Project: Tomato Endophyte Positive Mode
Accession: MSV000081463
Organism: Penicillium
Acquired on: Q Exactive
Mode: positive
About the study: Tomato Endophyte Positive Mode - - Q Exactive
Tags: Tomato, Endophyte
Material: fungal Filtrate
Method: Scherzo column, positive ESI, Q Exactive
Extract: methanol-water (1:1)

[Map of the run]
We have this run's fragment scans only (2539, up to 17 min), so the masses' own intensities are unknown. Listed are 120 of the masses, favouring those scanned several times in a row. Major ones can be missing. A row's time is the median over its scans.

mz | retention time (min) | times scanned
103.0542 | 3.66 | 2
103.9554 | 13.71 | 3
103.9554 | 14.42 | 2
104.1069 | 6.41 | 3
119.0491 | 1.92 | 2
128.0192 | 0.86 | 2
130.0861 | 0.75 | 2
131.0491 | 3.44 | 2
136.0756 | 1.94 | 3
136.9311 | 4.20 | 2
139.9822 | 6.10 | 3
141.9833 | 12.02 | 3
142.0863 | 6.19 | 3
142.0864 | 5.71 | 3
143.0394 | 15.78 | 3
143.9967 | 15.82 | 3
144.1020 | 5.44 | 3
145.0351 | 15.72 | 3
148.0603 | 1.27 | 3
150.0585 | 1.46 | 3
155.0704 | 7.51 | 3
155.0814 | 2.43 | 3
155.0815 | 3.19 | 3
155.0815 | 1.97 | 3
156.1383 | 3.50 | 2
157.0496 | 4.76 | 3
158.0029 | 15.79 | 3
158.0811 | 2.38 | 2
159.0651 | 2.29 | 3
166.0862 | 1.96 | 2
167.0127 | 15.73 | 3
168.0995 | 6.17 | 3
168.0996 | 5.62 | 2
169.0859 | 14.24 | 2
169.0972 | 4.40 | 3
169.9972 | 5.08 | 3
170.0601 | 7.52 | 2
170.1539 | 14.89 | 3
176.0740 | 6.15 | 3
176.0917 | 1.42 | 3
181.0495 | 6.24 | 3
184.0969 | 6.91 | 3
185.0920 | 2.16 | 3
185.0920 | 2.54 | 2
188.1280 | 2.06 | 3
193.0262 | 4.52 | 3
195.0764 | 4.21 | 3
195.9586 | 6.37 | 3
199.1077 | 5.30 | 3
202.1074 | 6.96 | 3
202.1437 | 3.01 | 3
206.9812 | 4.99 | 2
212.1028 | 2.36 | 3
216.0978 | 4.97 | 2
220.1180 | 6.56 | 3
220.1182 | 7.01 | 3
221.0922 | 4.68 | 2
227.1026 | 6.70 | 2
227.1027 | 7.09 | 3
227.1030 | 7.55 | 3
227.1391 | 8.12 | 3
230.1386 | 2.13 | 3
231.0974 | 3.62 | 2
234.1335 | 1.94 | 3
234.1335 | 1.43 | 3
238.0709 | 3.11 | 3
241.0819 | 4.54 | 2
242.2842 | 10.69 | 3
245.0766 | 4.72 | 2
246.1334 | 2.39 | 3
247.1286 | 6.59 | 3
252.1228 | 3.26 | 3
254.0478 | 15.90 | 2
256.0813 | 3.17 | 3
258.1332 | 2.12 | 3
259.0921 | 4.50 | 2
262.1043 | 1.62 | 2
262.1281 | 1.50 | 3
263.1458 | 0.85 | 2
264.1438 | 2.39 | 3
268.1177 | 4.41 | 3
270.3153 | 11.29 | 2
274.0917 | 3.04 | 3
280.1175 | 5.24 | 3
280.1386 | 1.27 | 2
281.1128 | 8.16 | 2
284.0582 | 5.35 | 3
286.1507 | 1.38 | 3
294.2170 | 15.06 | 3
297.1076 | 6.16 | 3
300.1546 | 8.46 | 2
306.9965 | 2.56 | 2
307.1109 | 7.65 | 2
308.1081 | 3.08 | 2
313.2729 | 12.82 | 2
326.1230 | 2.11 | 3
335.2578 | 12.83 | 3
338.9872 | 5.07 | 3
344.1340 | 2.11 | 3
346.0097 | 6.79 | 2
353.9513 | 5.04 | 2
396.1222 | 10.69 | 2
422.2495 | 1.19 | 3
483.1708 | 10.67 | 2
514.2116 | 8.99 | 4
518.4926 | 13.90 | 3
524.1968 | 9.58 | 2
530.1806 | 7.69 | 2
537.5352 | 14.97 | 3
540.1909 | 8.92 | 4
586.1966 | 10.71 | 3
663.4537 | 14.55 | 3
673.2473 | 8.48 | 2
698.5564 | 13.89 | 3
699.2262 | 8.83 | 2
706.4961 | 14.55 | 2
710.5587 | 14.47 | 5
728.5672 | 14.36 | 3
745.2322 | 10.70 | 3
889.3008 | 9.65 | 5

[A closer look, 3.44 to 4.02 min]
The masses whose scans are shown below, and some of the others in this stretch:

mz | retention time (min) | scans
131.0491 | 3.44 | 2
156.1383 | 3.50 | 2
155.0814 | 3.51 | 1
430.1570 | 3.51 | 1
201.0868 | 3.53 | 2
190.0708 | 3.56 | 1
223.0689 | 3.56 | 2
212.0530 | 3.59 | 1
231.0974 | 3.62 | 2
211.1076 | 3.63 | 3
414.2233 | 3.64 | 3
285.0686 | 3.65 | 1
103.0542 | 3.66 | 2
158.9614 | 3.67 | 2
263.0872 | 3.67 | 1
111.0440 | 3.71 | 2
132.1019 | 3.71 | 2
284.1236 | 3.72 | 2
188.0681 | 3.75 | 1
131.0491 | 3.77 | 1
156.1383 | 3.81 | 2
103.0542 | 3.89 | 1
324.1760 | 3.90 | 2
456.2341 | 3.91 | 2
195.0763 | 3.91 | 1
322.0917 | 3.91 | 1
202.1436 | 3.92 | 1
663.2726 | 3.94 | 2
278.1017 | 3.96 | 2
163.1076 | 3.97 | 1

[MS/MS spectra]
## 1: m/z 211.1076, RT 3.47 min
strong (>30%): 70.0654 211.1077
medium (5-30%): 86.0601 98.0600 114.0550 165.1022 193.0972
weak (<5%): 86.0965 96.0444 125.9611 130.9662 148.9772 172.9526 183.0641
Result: [M+H]+ of C10H14N2O3; a weak lead is Cyclic-Pro-hyp, O=C1C2CC(O)CN2C(=O)C2CCCN12 or something close to it. Likely class: Carboxylic acids and derivatives.
Assigned peaks:
- 211.1077 precursor
- 193.0972 C10H13N2O2+ loss of H2O
- 165.1022 C9H13N2O+ loss of CH2O2
- 114.0550 C5H8NO2+ loss of C5H7NO
- 98.0600 C5H8NO+ loss of C5H7NO2
- 86.0965 C5H12N+ loss of C5H3NO3
- 86.0601 C4H8NO+ loss of C6H7NO2
- 70.0654 C4H8N+ loss of C6H7NO3

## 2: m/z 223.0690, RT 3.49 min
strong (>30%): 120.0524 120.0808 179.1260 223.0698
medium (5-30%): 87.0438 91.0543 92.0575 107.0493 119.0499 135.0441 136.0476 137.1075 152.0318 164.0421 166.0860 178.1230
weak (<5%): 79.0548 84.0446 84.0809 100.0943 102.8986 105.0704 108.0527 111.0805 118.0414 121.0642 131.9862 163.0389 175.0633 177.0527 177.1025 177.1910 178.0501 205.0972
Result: Ion formula probably C8H12N2NaO4+.
Assigned peaks:
- 223.0698 precursor
- 152.0318 C5H7NNaO3+ loss of C3H5NO
- 135.0441 C8H7O2+
- 121.0642 C8H9O+ loss of H3N2NaO3
- 120.0808 C8H10N+ loss of H2NNaO4
- 119.0499 C8H7O+
- 111.0805 C7H11O+ loss of CHN2NaO3
- 107.0493 C7H7O+ loss of CH5N2NaO3
- 91.0543 C7H7+ loss of CH5N2NaO4
- 87.0438 C4H7O2+ loss of C4H5N2NaO2
- 84.0809 C5H10N+ loss of C3H2NNaO4
- 84.0446 C4H6NO+ loss of C4H6NNaO3
- 79.0548 C6H7+ loss of C2H5N2NaO4
Chance of each structure for C8H12N2O4 [M+Na]+:
- 0.24 3-[(2S,5S)-5-methyl-3,6-dioxopiperazin-2-yl]propanoic acid, CC1NC(=O)C(CCC(=O)O)NC1=O
- 0.76 none of these

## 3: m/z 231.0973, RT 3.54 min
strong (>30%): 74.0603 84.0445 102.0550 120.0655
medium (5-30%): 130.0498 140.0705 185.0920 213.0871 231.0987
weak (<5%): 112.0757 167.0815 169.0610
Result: Composition C9H15N2O5+; not identified further. Likely class: Carboxylic acids and derivatives.
Assigned peaks:
- 231.0987 precursor
- 213.0871 C9H13N2O4+ loss of H2O
- 185.0920 C8H13N2O3+ loss of CH2O2
- 140.0705 C7H10NO2+ loss of C2H5NO3
- 130.0498 C5H8NO3+ loss of C4H7NO2
- 120.0655 C4H10NO3+ loss of C5H5NO2
- 102.0550 C4H8NO2+ loss of C5H7NO3
- 84.0445 C4H6NO+ loss of C5H9NO4
- 74.0603 C3H8NO+ loss of C6H7NO4
Chance of each structure:
- 0.25 CC(O)C(NC(=O)C1CCC(=O)N1)C(=O)O as [M+H]+
- 0.20 Glu-Thr, CC(O)C(NC(=O)C(N)CCC(=O)O)C(=O)O as [M+H-H2O]+
- 0.04 gamma-glutamylthreonine, CC(O)C(NC(=O)CCC(N)C(=O)O)C(=O)O as [M+H-H2O]+
- 0.51 none of these

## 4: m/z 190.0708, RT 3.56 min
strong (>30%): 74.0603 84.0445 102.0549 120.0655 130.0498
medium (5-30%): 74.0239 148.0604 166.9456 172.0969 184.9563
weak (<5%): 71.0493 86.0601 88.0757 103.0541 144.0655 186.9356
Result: Tentatively N-acetyl-dl-glutamic acid, CC(=O)NC(CCC(=O)O)C(=O)O (C7H11NO5, [M+H]+). Likely class: Carboxylic acids and derivatives.
Assigned peaks:
- 148.0604 C5H10NO4+ loss of C2H2O
- 130.0498 C5H8NO3+ loss of C2H4O2
- 120.0655 C4H10NO3+ loss of C3H2O2
- 102.0549 C4H8NO2+ loss of C3H4O3
- 84.0445 C4H6NO+ loss of C3H6O4
- 74.0603 C3H8NO+ loss of C4H4O4
- 74.0239 C2H4NO2+ loss of C5H8O3
- 71.0493 C4H7O+ loss of C3H5NO4
Chance of each structure for C7H11NO5 [M+H]+:
- 0.62 N-acetyl-dl-glutamic acid, CC(=O)NC(CCC(=O)O)C(=O)O
- 0.38 none of these

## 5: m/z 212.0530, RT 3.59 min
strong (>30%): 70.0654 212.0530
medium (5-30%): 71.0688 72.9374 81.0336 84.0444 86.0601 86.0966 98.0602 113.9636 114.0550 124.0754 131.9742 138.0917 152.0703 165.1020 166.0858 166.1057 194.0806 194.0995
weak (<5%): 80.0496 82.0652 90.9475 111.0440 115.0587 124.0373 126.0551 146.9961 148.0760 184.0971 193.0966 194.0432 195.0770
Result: Elutes with scan 4, and together they fit one molecule, C7H11NO5, as [M+H]+ there and [M+Na]+ here. So this ion is probably C7H11NNaO5+.

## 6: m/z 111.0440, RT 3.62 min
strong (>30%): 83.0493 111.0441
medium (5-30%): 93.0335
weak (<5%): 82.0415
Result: Composition C6H7O2+; not identified further.
Assigned peaks:
- 111.0441 precursor
- 93.0335 C6H5O+ loss of H2O
- 83.0493 C5H7O+ loss of CO

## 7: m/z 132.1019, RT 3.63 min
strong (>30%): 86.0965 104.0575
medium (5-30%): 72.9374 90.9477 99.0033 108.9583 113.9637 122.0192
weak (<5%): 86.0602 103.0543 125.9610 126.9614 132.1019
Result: Likely formula C6H13NO2 ([M+H]+, ion C6H14NO2+). Likely class: Carboxylic acids and derivatives.
Assigned peaks:
- 132.1019 precursor
- 86.0965 C5H12N+ loss of CH2O2
- 86.0602 C4H8NO+ loss of C2H6O
Chance of each structure for C6H13NO2 [M+H]+:
- 0.21 Leucine, CC(C)CC(N)C(=O)O
- 0.12 Isoleucine, CCC(C)C(N)C(=O)O
- 0.05 Norleucine, CCCCC(N)C(=O)O
- 0.62 none of these

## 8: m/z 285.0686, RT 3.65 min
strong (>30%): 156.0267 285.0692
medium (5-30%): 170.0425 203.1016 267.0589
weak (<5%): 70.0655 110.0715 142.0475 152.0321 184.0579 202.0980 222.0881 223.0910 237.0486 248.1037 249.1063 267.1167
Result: Tentatively Glutamylaspartate, NC(CCC(=O)NC(CC(=O)O)C(=O)O)C(=O)O (C9H14N2O7, [M+Na]+). Likely class: Carboxylic acids and derivatives. This ion alone may not settle the call.
Assigned peaks:
- 285.0692 precursor
- 267.0589 C9H12N2NaO6+ loss of H2O
- 237.0486 C8H10N2NaO5+ loss of CH4O2
- 184.0579 C6H11NNaO4+ loss of C3H3NO3
- 170.0425 C5H9NNaO4+ loss of C4H5NO3
- 156.0267 C4H7NNaO4+ loss of C5H7NO3
- 152.0321 C5H7NNaO3+ loss of C4H7NO4
- 142.0475 C4H9NNaO3+ loss of C5H5NO4
- 70.0655 C4H8N+

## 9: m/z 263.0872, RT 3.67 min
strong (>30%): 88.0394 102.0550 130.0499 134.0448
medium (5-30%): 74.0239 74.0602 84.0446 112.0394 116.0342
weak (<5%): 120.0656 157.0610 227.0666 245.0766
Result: Comes out with scan 8, and the two masses fit one molecule, C9H14N2O7, as [M+Na]+ there and [M+H]+ here. Tentatively Glutamylaspartate, NC(CCC(=O)NC(CC(=O)O)C(=O)O)C(=O)O (C9H14N2O7, [M+H]+). Likely class: Carboxylic acids and derivatives.
Assigned peaks:
- 245.0766 C9H13N2O6+ loss of H2O
- 134.0448 C4H8NO4+ loss of C5H7NO3
- 130.0499 C5H8NO3+ loss of C4H7NO4
- 120.0656 C4H10NO3+ loss of C5H5NO4
- 116.0342 C4H6NO3+ loss of C5H9NO4
- 112.0394 C5H6NO2+ loss of C4H9NO5
- 102.0550 C4H8NO2+ loss of C5H7NO5
- 88.0394 C3H6NO2+ loss of C6H9NO5
- 84.0446 C4H6NO+ loss of C5H9NO6
- 74.0602 C3H8NO+ loss of C6H7NO6
- 74.0239 C2H4NO2+ loss of C7H11NO5
Chance of each structure for C9H14N2O7 [M+H]+:
- 0.63 Glutamylaspartate, NC(CCC(=O)NC(CC(=O)O)C(=O)O)C(=O)O
- 0.37 none of these

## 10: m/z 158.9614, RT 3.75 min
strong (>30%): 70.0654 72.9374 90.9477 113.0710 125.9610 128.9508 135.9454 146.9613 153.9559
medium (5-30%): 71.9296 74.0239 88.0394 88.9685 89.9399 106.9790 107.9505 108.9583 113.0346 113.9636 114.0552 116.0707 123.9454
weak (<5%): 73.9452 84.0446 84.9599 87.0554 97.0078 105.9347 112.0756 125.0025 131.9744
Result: Reads as salt cluster ion.

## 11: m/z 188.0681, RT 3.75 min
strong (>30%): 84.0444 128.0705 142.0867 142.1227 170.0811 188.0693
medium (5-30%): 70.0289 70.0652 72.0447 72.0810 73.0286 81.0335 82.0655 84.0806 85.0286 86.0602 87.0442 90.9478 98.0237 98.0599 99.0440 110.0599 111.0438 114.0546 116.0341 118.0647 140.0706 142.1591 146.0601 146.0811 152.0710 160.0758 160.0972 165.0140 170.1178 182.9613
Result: Composition C9H11NNaO2+; not identified further. This ion alone may not settle the call.
Assigned peaks:
- 188.0693 precursor
- 152.0710 C8H10NO2+ loss of CHNa
- 146.0601 C9H8NO+
- 140.0706 C7H10NO2+ loss of C2HNa
- 128.0705 C6H10NO2+ loss of C3HNa
- 118.0647 C8H8N+ loss of CH3NaO2
- 114.0546 C5H8NO2+ loss of C4H3Na
- 111.0438 C6H7O2+ loss of C3H4NNa
- 110.0599 C6H8NO+ loss of C3H3NaO
- 99.0440 C5H7O2+ loss of C4H4NNa
- 98.0599 C5H8NO+ loss of C4H3NaO
- 98.0237 C4H4NO2+ loss of C5H7Na
- 87.0442 C4H7O2+ loss of C5H4NNa
- 86.0602 C4H8NO+ loss of C5H3NaO
- 85.0286 C4H5O2+ loss of C5H6NNa
- 84.0806 C5H10N+ loss of C4HNaO2
- 84.0444 C4H6NO+ loss of C5H5NaO
- 82.0655 C5H8N+ loss of C4H3NaO2
- 81.0335 C5H5O+ loss of C4H6NNaO
- 73.0286 C3H5O2+ loss of C6H6NNa
- 72.0447 C3H6NO+ loss of C6H5NaO
- 70.0652 C4H8N+ loss of C5H3NaO2
- 70.0289 C3H4NO+ loss of C6H7NaO

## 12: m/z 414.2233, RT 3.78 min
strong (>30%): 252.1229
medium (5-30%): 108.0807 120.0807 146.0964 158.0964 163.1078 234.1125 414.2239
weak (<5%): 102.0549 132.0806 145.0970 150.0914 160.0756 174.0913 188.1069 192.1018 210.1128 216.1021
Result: Ion formula probably C19H32N3O7+.
Assigned peaks:
- 414.2239 precursor
- 252.1229 C13H18NO4+ loss of C6H14N2O3
- 234.1125 C13H16NO3+ loss of C6H16N2O4
- 210.1128 C11H16NO3+
- 192.1018 C11H14NO2+
- 188.1069 C12H14NO+
- 163.1078 C6H15N2O3+
- 158.0964 C11H12N+
- 146.0964 C10H12N+
- 145.0970 C6H13N2O2+
- 120.0807 C8H10N+
- 108.0807 C7H10N+
- 102.0549 C4H8NO2+

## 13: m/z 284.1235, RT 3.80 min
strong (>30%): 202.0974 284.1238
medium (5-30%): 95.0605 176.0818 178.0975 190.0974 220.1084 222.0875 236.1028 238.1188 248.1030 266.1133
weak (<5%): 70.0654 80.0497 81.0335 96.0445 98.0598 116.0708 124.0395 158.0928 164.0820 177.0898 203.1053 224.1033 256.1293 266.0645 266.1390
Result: Likely formula C12H17N3O5 ([M+H]+, ion C12H18N3O5+).
Assigned peaks:
- 284.1238 precursor
- 266.1133 C12H16N3O4+ loss of H2O
- 256.1293 C11H18N3O4+ loss of CO
- 248.1030 C12H14N3O3+ loss of 2 H2O
- 238.1188 C11H16N3O3+ loss of CH2O2
- 236.1028 C11H14N3O3+ loss of CH4O2
- 224.1033 C10H14N3O3+ loss of C2H4O2
- 222.0875 C10H12N3O3+ loss of C2H6O2
- 220.1084 C11H14N3O2+ loss of CH2O2 + H2O
- 202.0974 C11H12N3O+
- 190.0974 C10H12N3O+ loss of C2H6O4
- 178.0975 C9H12N3O+ loss of C3H6O4
- 176.0818 C9H10N3O+ loss of C3H8O4
- 124.0395 C6H6NO2+ loss of C6H12N2O3
- 98.0598 C5H8NO+ loss of C7H10N2O4
- 96.0445 C5H6NO+ loss of C7H12N2O4
- 95.0605 C5H7N2+ loss of C7H11NO5
- 80.0497 C5H6N+
- 70.0654 C4H8N+

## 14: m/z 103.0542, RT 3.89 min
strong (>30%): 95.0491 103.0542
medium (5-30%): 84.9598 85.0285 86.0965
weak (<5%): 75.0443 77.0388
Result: Small ions: 77.0388 C6H5+. No formula scored well. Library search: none.

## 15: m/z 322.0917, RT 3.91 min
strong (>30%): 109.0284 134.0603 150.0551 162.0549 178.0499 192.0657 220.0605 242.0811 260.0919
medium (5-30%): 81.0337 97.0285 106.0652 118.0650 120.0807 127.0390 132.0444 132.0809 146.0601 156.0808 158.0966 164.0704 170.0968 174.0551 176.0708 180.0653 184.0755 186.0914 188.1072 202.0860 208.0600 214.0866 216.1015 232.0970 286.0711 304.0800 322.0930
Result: Composition C15H16NO7+; not identified further.
Assigned peaks:
- 322.0930 precursor
- 286.0711 C15H12NO5+ loss of 2 H2O
- 260.0919 C14H14NO4+ loss of CH2O3
- 242.0811 C14H12NO3+ loss of CH4O4
- 232.0970 C13H14NO3+ loss of C2H2O4
- 220.0605 C11H10NO4+ loss of C4H6O3
- 216.1015 C13H14NO2+ loss of C2H2O5
- 214.0866 C13H12NO2+ loss of C2H4O5
- 208.0600 C10H10NO4+ loss of C5H6O3
- 202.0860 C12H12NO2+ loss of C3H4O5
- 192.0657 C10H10NO3+ loss of C5H6O4
- 188.1072 C12H14NO+ loss of C3H2O6
- 186.0914 C12H12NO+ loss of C3H4O6
- 184.0755 C12H10NO+ loss of C3H6O6
- 180.0653 C9H10NO3+ loss of C6H6O4
- 178.0499 C9H8NO3+ loss of C6H8O4
- 176.0708 C10H10NO2+ loss of C5H6O5
- 174.0551 C10H8NO2+ loss of C5H8O5
- 170.0968 C12H12N+ loss of C3H4O7
- 164.0704 C9H10NO2+ loss of C6H6O5
- 162.0549 C9H8NO2+ loss of C6H8O5
- 158.0966 C11H12N+ loss of C4H4O7
- 156.0808 C11H10N+ loss of C4H6O7
- 150.0551 C8H8NO2+ loss of C7H8O5
- 146.0601 C9H8NO+ loss of C6H8O6
- 134.0603 C8H8NO+ loss of C7H8O6
- 132.0809 C9H10N+ loss of C6H6O7
- 132.0444 C8H6NO+ loss of C7H10O6
- 127.0390 C6H7O3+ loss of C9H9NO4
- 120.0807 C8H10N+
- 118.0650 C8H8N+
- 109.0284 C6H5O2+
- 106.0652 C7H8N+
- 97.0285 C5H5O2+
- 81.0337 C5H5O+

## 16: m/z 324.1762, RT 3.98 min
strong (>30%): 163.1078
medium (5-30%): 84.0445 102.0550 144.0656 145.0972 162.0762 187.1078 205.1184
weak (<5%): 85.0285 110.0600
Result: Likely formula C12H25N3O7 ([M+H]+, ion C12H26N3O7+). Likely class: Organooxygen compounds.
Assigned peaks:
- 205.1184 C8H17N2O4+ loss of C4H9NO3
- 187.1078 C8H15N2O3+ loss of C4H11NO4
- 163.1078 C6H15N2O3+ loss of C6H11NO4
- 162.0762 C6H12NO4+ loss of C6H14N2O3
- 145.0972 C6H13N2O2+ loss of C6H13NO5
- 144.0656 C6H10NO3+ loss of C6H16N2O4
- 102.0550 C4H8NO2+
- 85.0285 C4H5O2+
- 84.0445 C4H6NO+
Chance of each structure for C12H25N3O7 [M+H]+:
- 0.27 4-O-(6-Amino-6-deoxy-glucopyranosyl)-2-deoxy-streptamine, NCC1OC(OC2C(N)CC(N)C(O)C2O)C(O)C(O)C1O
- 0.21 Paromamine, NC1CC(N)C(OC2OC(CO)C(O)C(O)C2N)C(O)C1O
- 0.10 Tobramycin, fragment AB or degraded, NC1CC(N)C(OC2OC(CO)C(O)C(N)C2O)C(O)C1O
- 0.42 none of these

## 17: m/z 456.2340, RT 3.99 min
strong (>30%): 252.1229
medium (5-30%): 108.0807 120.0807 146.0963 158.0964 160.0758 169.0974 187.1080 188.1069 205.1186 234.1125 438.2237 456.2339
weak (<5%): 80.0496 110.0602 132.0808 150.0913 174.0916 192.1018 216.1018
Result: Ion formula probably C21H34N3O8+.
Assigned peaks:
- 456.2339 precursor
- 438.2237 C21H32N3O7+ loss of H2O
- 252.1229 C13H18NO4+
- 234.1125 C13H16NO3+
- 205.1186 C8H17N2O4+
- 188.1069 C12H14NO+
- 187.1080 C8H15N2O3+
- 169.0974 C8H13N2O2+
- 160.0758 C10H10NO+
- 158.0964 C11H12N+
- 150.0913 C9H12NO+
- 146.0963 C10H12N+
- 132.0808 C9H10N+
- 120.0807 C8H10N+
- 108.0807 C7H10N+

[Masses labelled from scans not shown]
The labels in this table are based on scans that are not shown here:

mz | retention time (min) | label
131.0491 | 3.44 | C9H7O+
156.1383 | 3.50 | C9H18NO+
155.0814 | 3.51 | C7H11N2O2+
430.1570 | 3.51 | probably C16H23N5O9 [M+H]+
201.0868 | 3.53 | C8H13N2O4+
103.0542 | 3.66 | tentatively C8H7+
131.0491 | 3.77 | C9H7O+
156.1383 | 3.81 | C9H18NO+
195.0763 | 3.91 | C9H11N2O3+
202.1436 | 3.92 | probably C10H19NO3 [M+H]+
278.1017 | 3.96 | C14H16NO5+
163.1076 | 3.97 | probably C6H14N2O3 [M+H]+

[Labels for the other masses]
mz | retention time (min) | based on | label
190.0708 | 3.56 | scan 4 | tentatively N-acetyl-dl-glutamic acid, C7H11NO5 [M+H]+
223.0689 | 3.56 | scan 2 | tentatively C8H12N2NaO4+
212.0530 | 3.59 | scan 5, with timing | probably [M+Na]+ of the molecule that gives 190.0708 (tentatively N-acetyl-dl-glutamic acid)
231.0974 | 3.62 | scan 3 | C9H15N2O5+
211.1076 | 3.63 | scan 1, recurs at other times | tentatively Cyclic-Pro-hyp or an isomer, C10H14N2O3 [M+H]+ (perhaps background, or a peak's tail)
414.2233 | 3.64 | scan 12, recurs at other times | tentatively C19H32N3O7+ (perhaps background, or a peak's tail)
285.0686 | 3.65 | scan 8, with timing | probably [M+Na]+ of the molecule that gives 263.0872 (tentatively Glutamylaspartate)
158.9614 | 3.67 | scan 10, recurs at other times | probably a salt cluster ion (perhaps background, or a peak's tail)
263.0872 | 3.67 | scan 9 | tentatively Glutamylaspartate, C9H14N2O7 [M+H]+
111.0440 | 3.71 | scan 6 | C6H7O2+
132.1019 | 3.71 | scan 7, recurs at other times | probably C6H13NO2 [M+H]+ (perhaps background, or a peak's tail)
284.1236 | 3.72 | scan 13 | probably C12H17N3O5 [M+H]+
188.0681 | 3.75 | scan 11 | probably C9H11NNaO2+
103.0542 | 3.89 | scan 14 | no label
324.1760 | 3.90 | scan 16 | probably C12H25N3O7 [M+H]+
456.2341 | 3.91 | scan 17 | tentatively C21H34N3O8+
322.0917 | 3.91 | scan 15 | C15H16NO7+
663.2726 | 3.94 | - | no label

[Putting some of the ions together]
- At 3.56 min, 2 masses probably come from one molecule, tentatively N-acetyl-dl-glutamic acid (C7H11NO5): 190.0708 [M+H]+ and 212.0530 [M+Na]+.
- At 3.67 min, 2 masses probably come from one molecule, tentatively Glutamylaspartate (C9H14N2O7): 263.0872 [M+H]+ and 285.0686 [M+Na]+.